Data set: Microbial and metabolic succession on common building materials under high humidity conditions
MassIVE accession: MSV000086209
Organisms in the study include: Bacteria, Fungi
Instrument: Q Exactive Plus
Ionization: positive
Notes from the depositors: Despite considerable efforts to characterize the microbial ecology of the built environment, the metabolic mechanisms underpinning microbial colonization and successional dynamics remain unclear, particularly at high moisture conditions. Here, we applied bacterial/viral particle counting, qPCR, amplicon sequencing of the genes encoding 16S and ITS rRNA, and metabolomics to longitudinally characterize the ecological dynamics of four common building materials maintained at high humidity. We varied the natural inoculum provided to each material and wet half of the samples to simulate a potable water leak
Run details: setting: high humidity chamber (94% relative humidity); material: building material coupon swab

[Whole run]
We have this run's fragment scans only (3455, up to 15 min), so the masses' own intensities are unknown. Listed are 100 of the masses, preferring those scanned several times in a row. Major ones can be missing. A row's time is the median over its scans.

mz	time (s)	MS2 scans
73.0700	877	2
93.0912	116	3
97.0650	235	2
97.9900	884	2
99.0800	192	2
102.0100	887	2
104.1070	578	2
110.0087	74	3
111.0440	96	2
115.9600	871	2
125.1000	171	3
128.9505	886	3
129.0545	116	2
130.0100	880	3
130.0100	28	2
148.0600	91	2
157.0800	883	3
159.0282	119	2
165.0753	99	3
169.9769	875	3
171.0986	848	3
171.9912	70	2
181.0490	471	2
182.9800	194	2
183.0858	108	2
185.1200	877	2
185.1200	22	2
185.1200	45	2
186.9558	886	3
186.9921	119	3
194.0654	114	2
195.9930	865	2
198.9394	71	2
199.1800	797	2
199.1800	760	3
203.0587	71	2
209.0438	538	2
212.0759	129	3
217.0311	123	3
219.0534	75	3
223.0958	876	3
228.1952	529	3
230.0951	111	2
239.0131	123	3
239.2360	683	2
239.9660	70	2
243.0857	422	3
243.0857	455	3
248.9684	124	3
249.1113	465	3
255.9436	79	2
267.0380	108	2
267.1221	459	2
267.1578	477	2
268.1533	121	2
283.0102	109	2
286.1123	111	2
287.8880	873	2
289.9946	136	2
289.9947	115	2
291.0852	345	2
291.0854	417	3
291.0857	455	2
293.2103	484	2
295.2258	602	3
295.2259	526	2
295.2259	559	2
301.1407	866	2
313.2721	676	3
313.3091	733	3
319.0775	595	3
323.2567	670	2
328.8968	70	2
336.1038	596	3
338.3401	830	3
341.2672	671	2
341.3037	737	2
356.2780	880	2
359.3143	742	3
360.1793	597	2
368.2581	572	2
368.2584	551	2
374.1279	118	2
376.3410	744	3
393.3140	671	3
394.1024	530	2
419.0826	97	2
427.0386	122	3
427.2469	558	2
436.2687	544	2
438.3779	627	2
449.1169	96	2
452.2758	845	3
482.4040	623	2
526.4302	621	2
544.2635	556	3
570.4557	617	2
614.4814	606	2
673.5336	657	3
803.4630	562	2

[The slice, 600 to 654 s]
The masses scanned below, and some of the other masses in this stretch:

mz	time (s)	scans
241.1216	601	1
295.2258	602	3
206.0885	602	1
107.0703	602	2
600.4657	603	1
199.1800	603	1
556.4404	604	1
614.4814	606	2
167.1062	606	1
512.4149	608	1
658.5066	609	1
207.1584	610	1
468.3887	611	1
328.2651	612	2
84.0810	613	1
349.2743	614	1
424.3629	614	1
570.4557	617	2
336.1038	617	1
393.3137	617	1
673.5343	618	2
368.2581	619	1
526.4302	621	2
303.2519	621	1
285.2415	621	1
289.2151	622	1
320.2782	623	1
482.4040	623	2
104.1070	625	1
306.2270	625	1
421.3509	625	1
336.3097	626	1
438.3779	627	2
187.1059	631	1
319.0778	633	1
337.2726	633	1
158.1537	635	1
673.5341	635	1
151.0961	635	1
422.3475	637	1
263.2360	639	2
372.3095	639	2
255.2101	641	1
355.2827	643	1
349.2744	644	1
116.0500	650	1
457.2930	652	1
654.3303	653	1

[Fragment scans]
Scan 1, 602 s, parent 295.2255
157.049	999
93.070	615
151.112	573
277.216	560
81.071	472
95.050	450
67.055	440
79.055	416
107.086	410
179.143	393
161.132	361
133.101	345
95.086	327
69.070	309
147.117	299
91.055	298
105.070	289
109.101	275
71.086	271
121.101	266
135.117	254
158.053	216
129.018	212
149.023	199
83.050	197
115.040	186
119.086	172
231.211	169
Likely formula C18H30O3 ([M+H]+, ion C18H31O3+). Likely class: Fatty Acyls.
Fragment ions:
- 277.216 C18H29O2+
- 231.211 C17H27+
- 179.143 C12H19O+
- 161.132 C12H17+
- 151.112 C10H15O+
- 147.117 C11H15+
- 135.117 C10H15+
- 133.101 C10H13+
- 121.101 C9H13+
- 119.086 C9H11+
- 115.040 C5H7O3+
- 109.101 C8H13+
- 107.086 C8H11+
- 105.070 C8H9+
- 95.086 C7H11+
- 95.050 C6H7O+
- 93.070 C7H9+
- 91.055 C7H7+
- 83.050 C5H7O+
- 81.071 C6H9+
- 79.055 C6H7+
- 71.086 C5H11+
- 69.070 C5H9+
- 67.055 C5H7+

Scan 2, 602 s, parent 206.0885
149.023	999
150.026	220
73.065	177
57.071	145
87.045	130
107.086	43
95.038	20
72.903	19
[M+H-H2O]+ of C12H14O4; best candidate, uncertain: Monobutyl phthalate, CCCCOC(=O)c1ccccc1C(=O)O. The selected precursor is its M+1 isotope peak.

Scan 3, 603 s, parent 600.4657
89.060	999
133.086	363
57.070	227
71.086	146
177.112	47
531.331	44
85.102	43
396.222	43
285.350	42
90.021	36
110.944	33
Neutral formula C30H62O10 ([M+NH4]+); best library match Polidocanol, SMILES CCCCCCCCCCCCOCCOCCOCCOCCOCCOCCOCCOCCOCCO. The spectrum does not place double bonds or branches.
Fragment ions:
- 177.112 C8H17O4+
- 133.086 C6H13O3+
- 89.060 C4H9O2+
- 85.102 C6H13+
- 71.086 C5H11+
- 57.070 C4H9+

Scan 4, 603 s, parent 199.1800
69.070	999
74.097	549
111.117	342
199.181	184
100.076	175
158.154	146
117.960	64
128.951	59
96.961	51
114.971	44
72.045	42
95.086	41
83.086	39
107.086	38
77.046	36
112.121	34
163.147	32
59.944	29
Best ion formula, uncertain: C11H23N2O+. Another ion of the same compound would help confirm this.
Fragment ions:
- 199.181 C11H23N2O+ precursor
- 158.154 C9H20NO+
- 111.117 C8H15+
- 100.076 C5H10NO+
- 95.086 C7H11+
- 74.097 C4H12N+
- 72.045 C3H6NO+
- 69.070 C5H9+

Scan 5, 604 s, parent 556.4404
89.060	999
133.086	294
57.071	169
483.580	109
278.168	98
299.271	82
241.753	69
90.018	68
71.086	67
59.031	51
Tentatively Octaethylene glycol monododecyl ether, CCCCCCCCCCCCOCCOCCOCCOCCOCCOCCOCCOCCO or a related isomer (C28H58O9, [M+NH4]+). Likely class: Organooxygen compounds. A better scan would help confirm this.
Fragment ions:
- 133.086 C6H13O3+
- 89.060 C4H9O2+
- 71.086 C5H11+
- 57.071 C4H9+

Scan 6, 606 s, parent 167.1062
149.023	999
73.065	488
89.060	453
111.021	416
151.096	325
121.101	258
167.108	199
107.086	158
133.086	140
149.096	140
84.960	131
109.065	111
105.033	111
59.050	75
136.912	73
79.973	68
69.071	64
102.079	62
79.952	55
Likely formula C10H14O2 ([M+H]+, ion C10H15O2+).

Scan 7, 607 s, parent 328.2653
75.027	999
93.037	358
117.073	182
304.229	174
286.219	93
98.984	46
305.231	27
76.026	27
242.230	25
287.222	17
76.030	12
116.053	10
Tentative formulas, best first: C19H38NOS+ 0.66. Top candidate: [M+H]+ of C19H37NOS. Under C19H38NOS+: assigned product ions: 286.219 C16H32NOS+, 117.073 C6H13S+, 93.037 C3H9OS+, 75.027 C3H7S+.

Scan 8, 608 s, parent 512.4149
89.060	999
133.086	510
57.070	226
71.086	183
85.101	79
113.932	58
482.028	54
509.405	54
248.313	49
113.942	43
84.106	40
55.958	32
Likely Dodecylheptaglycol, CCCCCCCCCCCCOCCOCCOCCOCCOCCOCCOCCO or a close isomer (C26H54O8, [M+NH4]+).
Fragment ions:
- 133.086 C6H13O3+
- 89.060 C4H9O2+
- 85.101 C6H13+
- 71.086 C5H11+
- 57.070 C4H9+

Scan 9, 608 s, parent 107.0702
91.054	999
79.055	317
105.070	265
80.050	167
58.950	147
The ion is C4H11O3+. A better scan would help confirm this. Much of the strong signal is not assigned to this ion.

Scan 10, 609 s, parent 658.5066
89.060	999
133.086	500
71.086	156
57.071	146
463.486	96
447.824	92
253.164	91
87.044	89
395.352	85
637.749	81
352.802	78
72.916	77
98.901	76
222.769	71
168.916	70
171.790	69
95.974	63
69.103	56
Likely formula C33H68O11 ([M+NH4]+, ion C33H72NO11+). Likely class: Organooxygen compounds.
Fragment ions:
- 463.486 C32H63O+
- 253.164 C11H25O6+
- 133.086 C6H13O3+
- 89.060 C4H9O2+
- 87.044 C4H7O2+
- 71.086 C5H11+
- 57.071 C4H9+
Candidates for C33H68O11 [M+NH4]+, with the chance of each:
- C13-Alcohol-10-ethoxylate, CCCCCCCCCCCCCOCCOCCOCCOCCOCCOCCOCCOCCOCCOCCO, p=52%
- CC(C)CCCCCCCCCCOCCOCCOCCOCCOCCOCCOCCOCCOCCOCCO, p=5%
- none of these, p=43%

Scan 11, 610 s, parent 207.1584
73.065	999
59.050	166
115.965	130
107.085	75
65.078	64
Likely formula C10H22O4 ([M+H]+, ion C10H23O4+). Likely class: Organooxygen compounds.
Fragment ions:
- 107.085 C8H11+
- 73.065 C4H9O+
- 59.050 C3H7O+
Candidates for C10H22O4 [M+H]+, with the chance of each:
- COCC(C)OCC(C)OCC(C)O, p=35%
- none of these, p=65%

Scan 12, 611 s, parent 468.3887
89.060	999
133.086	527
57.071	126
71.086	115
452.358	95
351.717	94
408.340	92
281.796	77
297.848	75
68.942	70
Tentatively Hexaethylene glycol monododecyl ether, CCCCCCCCCCCCOCCOCCOCCOCCOCCOCCO or a related isomer (C24H50O7, [M+NH4]+).
Fragment ions:
- 452.358 C23H50NO7+
- 71.086 C5H11+
- 57.071 C4H9+

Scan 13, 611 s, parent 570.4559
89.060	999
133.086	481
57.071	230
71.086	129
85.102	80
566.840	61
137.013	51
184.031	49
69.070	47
Tentatively CCCCCCCCCCCCCOCCOCCOCCOCCOCCOCCOCCOCCO or a related isomer (C29H60O9, [M+NH4]+).
Fragment ions:
- 133.086 C6H13O3+
- 89.060 C4H9O2+
- 85.102 C6H13+
- 71.086 C5H11+
- 69.070 C5H9+
- 57.071 C4H9+

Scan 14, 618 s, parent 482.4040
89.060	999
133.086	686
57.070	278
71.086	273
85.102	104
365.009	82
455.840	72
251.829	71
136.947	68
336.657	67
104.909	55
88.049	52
Likely formula C25H52O7 ([M+NH4]+, ion C25H56NO7+). Likely class: Organooxygen compounds.
Fragment ions:
- 85.102 C6H13+
- 71.086 C5H11+
- 57.070 C4H9+

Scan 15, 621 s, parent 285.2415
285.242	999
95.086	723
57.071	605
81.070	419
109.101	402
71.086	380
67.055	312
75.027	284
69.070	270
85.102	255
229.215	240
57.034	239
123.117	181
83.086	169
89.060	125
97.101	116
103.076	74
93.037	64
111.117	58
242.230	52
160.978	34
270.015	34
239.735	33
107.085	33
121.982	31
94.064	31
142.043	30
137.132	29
The ion is C17H33O3+. Likely class: Glycerolipids.
Fragment ions:
- 285.242 C17H33O3+ precursor
- 229.215 C14H29O2+
- 123.117 C9H15+
- 111.117 C8H15+
- 109.101 C8H13+
- 107.085 C8H11+
- 103.076 C5H11O2+
- 97.101 C7H13+
- 95.086 C7H11+
- 85.102 C6H13+
- 83.086 C6H11+
- 81.070 C6H9+
- 71.086 C5H11+
- 69.070 C5H9+
- 67.055 C5H7+
- 57.071 C4H9+
- 57.034 C3H5O+

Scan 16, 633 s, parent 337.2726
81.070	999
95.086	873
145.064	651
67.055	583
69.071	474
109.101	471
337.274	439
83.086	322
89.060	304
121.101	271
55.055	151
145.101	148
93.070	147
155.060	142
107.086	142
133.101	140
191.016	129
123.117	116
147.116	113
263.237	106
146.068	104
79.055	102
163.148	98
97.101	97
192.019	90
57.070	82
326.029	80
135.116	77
The ion is C21H37O3+.
Fragment ions:
- 337.274 C21H37O3+ precursor
- 263.237 C18H31O+
- 163.148 C12H19+
- 147.116 C11H15+
- 145.101 C11H13+
- 145.064 C10H9O+
- 135.116 C10H15+
- 133.101 C10H13+
- 123.117 C9H15+
- 121.101 C9H13+
- 109.101 C8H13+
- 107.086 C8H11+
- 97.101 C7H13+
- 95.086 C7H11+
- 93.070 C7H9+
- 83.086 C6H11+
- 81.070 C6H9+
- 79.055 C6H7+
- 69.071 C5H9+
- 67.055 C5H7+
- 57.070 C4H9+
- 55.055 C4H7+

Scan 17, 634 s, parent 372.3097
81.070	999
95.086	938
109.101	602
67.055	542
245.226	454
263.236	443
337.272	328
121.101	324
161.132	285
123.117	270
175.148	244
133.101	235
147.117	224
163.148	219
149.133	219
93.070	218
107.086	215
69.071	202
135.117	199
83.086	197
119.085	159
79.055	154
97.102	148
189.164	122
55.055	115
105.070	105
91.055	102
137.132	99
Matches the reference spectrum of MG 18:2: C21H38O4, ion [M+NH4]+. Compound class: monoacylglycerol.
Fragment ions:
- 337.272 C21H37O3+
- 263.236 C18H31O+
- 245.226 C18H29+
- 189.164 C14H21+
- 175.148 C13H19+
- 163.148 C12H19+
- 161.132 C12H17+
- 149.133 C11H17+
- 147.117 C11H15+
- 137.132 C10H17+
- 135.117 C10H15+
- 133.101 C10H13+
- 123.117 C9H15+
- 121.101 C9H13+
- 119.085 C9H11+
- 109.101 C8H13+
- 107.086 C8H11+
- 105.070 C8H9+
- 97.102 C7H13+
- 95.086 C7H11+
- 93.070 C7H9+
- 91.055 C7H7+
- 83.086 C6H11+
- 81.070 C6H9+
- 79.055 C6H7+

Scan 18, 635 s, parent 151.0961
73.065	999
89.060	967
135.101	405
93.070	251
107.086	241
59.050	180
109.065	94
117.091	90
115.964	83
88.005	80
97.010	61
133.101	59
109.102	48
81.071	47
Likely formula C6H14O4 ([M+H]+, ion C6H15O4+). Likely class: Organooxygen compounds.
Fragment ions:
- 89.060 C4H9O2+
- 73.065 C4H9O+
- 59.050 C3H7O+
Candidates for C6H14O4 [M+H]+, with the chance of each:
- Triethylene glycol, OCCOCCOCCO, p=20%
- 1-ethoxy-2-(2-hydroperoxyethoxy)ethane, CCOCCOCCOO, p=13%
- none of these, p=67%

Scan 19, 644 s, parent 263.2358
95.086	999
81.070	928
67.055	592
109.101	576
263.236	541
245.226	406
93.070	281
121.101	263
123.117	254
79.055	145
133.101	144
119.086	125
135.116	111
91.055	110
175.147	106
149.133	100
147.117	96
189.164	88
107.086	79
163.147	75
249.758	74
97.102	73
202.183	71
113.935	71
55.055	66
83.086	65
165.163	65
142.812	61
The ion is C18H31O+. Likely class: Fatty Acyls.
Fragment ions:
- 263.236 C18H31O+ precursor
- 245.226 C18H29+
- 189.164 C14H21+
- 175.147 C13H19+
- 165.163 C12H21+
- 163.147 C12H19+
- 149.133 C11H17+
- 147.117 C11H15+
- 135.116 C10H15+
- 133.101 C10H13+
- 123.117 C9H15+
- 121.101 C9H13+
- 119.086 C9H11+
- 109.101 C8H13+
- 107.086 C8H11+
- 97.102 C7H13+
- 95.086 C7H11+
- 93.070 C7H9+
- 91.055 C7H7+
- 83.086 C6H11+
- 81.070 C6H9+
- 79.055 C6H7+
- 67.055 C5H7+

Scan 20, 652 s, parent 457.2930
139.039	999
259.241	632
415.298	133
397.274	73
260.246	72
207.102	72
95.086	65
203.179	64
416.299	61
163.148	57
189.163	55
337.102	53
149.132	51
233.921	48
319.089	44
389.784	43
Likely formula C28H40O5 ([M+H]+, ion C28H41O5+).
Fragment ions:
- 397.274 C26H37O3+
- 259.241 C19H31+
- 207.102 C12H15O3+
- 203.179 C15H23+
- 189.163 C14H21+
- 163.148 C12H19+
- 149.132 C11H17+
- 139.039 C7H7O3+
- 95.086 C7H11+

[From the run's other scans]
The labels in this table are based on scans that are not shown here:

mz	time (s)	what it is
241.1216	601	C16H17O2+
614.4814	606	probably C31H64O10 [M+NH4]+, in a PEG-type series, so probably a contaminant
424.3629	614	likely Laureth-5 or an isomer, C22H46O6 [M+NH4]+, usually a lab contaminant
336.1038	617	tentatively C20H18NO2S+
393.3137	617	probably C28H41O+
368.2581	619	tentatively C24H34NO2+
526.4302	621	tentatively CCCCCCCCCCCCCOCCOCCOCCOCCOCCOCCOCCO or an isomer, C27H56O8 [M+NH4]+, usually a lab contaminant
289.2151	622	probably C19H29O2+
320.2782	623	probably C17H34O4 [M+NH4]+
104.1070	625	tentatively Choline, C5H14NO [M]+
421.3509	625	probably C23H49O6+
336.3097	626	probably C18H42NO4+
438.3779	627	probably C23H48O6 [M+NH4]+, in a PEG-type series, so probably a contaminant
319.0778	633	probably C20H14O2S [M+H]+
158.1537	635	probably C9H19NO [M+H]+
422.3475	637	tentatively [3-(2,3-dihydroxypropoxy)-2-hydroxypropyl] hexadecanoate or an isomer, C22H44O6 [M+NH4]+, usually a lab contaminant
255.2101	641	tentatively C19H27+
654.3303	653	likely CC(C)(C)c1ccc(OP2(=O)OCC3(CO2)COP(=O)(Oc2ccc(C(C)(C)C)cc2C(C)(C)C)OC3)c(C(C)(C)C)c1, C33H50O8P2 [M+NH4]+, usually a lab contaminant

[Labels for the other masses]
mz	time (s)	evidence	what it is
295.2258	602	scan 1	probably C18H30O3 [M+H]+
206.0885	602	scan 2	perhaps an isotope peak of C12H13O3+
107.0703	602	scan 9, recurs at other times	probably C4H11O3+ (the spectrum may be mixed) (perhaps background, or a peak's tail)
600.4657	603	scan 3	putatively Polidocanol or an isomer, C30H62O10 [M+NH4]+, usually a lab contaminant
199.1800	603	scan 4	tentatively C11H23N2O+
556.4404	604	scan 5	tentatively Octaethylene glycol monododecyl ether or an isomer, C28H58O9 [M+NH4]+, usually a lab contaminant
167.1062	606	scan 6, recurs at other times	probably C10H14O2 [M+H]+ (perhaps background, or a peak's tail)
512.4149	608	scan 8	likely Dodecylheptaglycol or an isomer, C26H54O8 [M+NH4]+, usually a lab contaminant
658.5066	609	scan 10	probably C33H68O11 [M+NH4]+, in a PEG-type series, so probably a contaminant
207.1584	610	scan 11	probably C10H22O4 [M+H]+
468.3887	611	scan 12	tentatively Hexaethylene glycol monododecyl ether or an isomer, C24H50O7 [M+NH4]+, usually a lab contaminant
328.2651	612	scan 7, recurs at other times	no label (perhaps background, or a peak's tail)
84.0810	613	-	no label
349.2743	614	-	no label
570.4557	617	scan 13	tentatively CCCCCCCCCCCCCOCCOCCOCCOCCOCCOCCOCCOCCO or an isomer, C29H60O9 [M+NH4]+, usually a lab contaminant
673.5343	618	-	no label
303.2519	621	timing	probably [M+H]+ of the molecule that gives 320.2782 (C17H34O4)
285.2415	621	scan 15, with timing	probably [M+H-H2O]+ of the molecule that gives 320.2782 (C17H34O4)
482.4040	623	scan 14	probably C25H52O7 [M+NH4]+, in a PEG-type series, so probably a contaminant
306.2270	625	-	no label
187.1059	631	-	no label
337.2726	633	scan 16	C21H37O3+
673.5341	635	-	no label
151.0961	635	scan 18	probably C6H14O4 [M+H]+
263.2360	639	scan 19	C18H31O+
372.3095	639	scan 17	putatively MG 18:2, C21H38O4 [M+NH4]+
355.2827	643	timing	probably [M+H]+ of the molecule that gives 372.3095 (putatively MG 18:2)
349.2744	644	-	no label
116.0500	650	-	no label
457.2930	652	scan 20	probably C28H40O5 [M+H]+

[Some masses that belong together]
- At 623 s, 3 masses probably come from one molecule, C17H34O4: 320.2782 [M+NH4]+, 303.2519 [M+H]+ and 285.2415 [M+H-H2O]+.
- At 639 s, 2 masses probably come from one molecule, putatively MG 18:2 (C21H38O4): 372.3095 [M+NH4]+ and 355.2827 [M+H]+.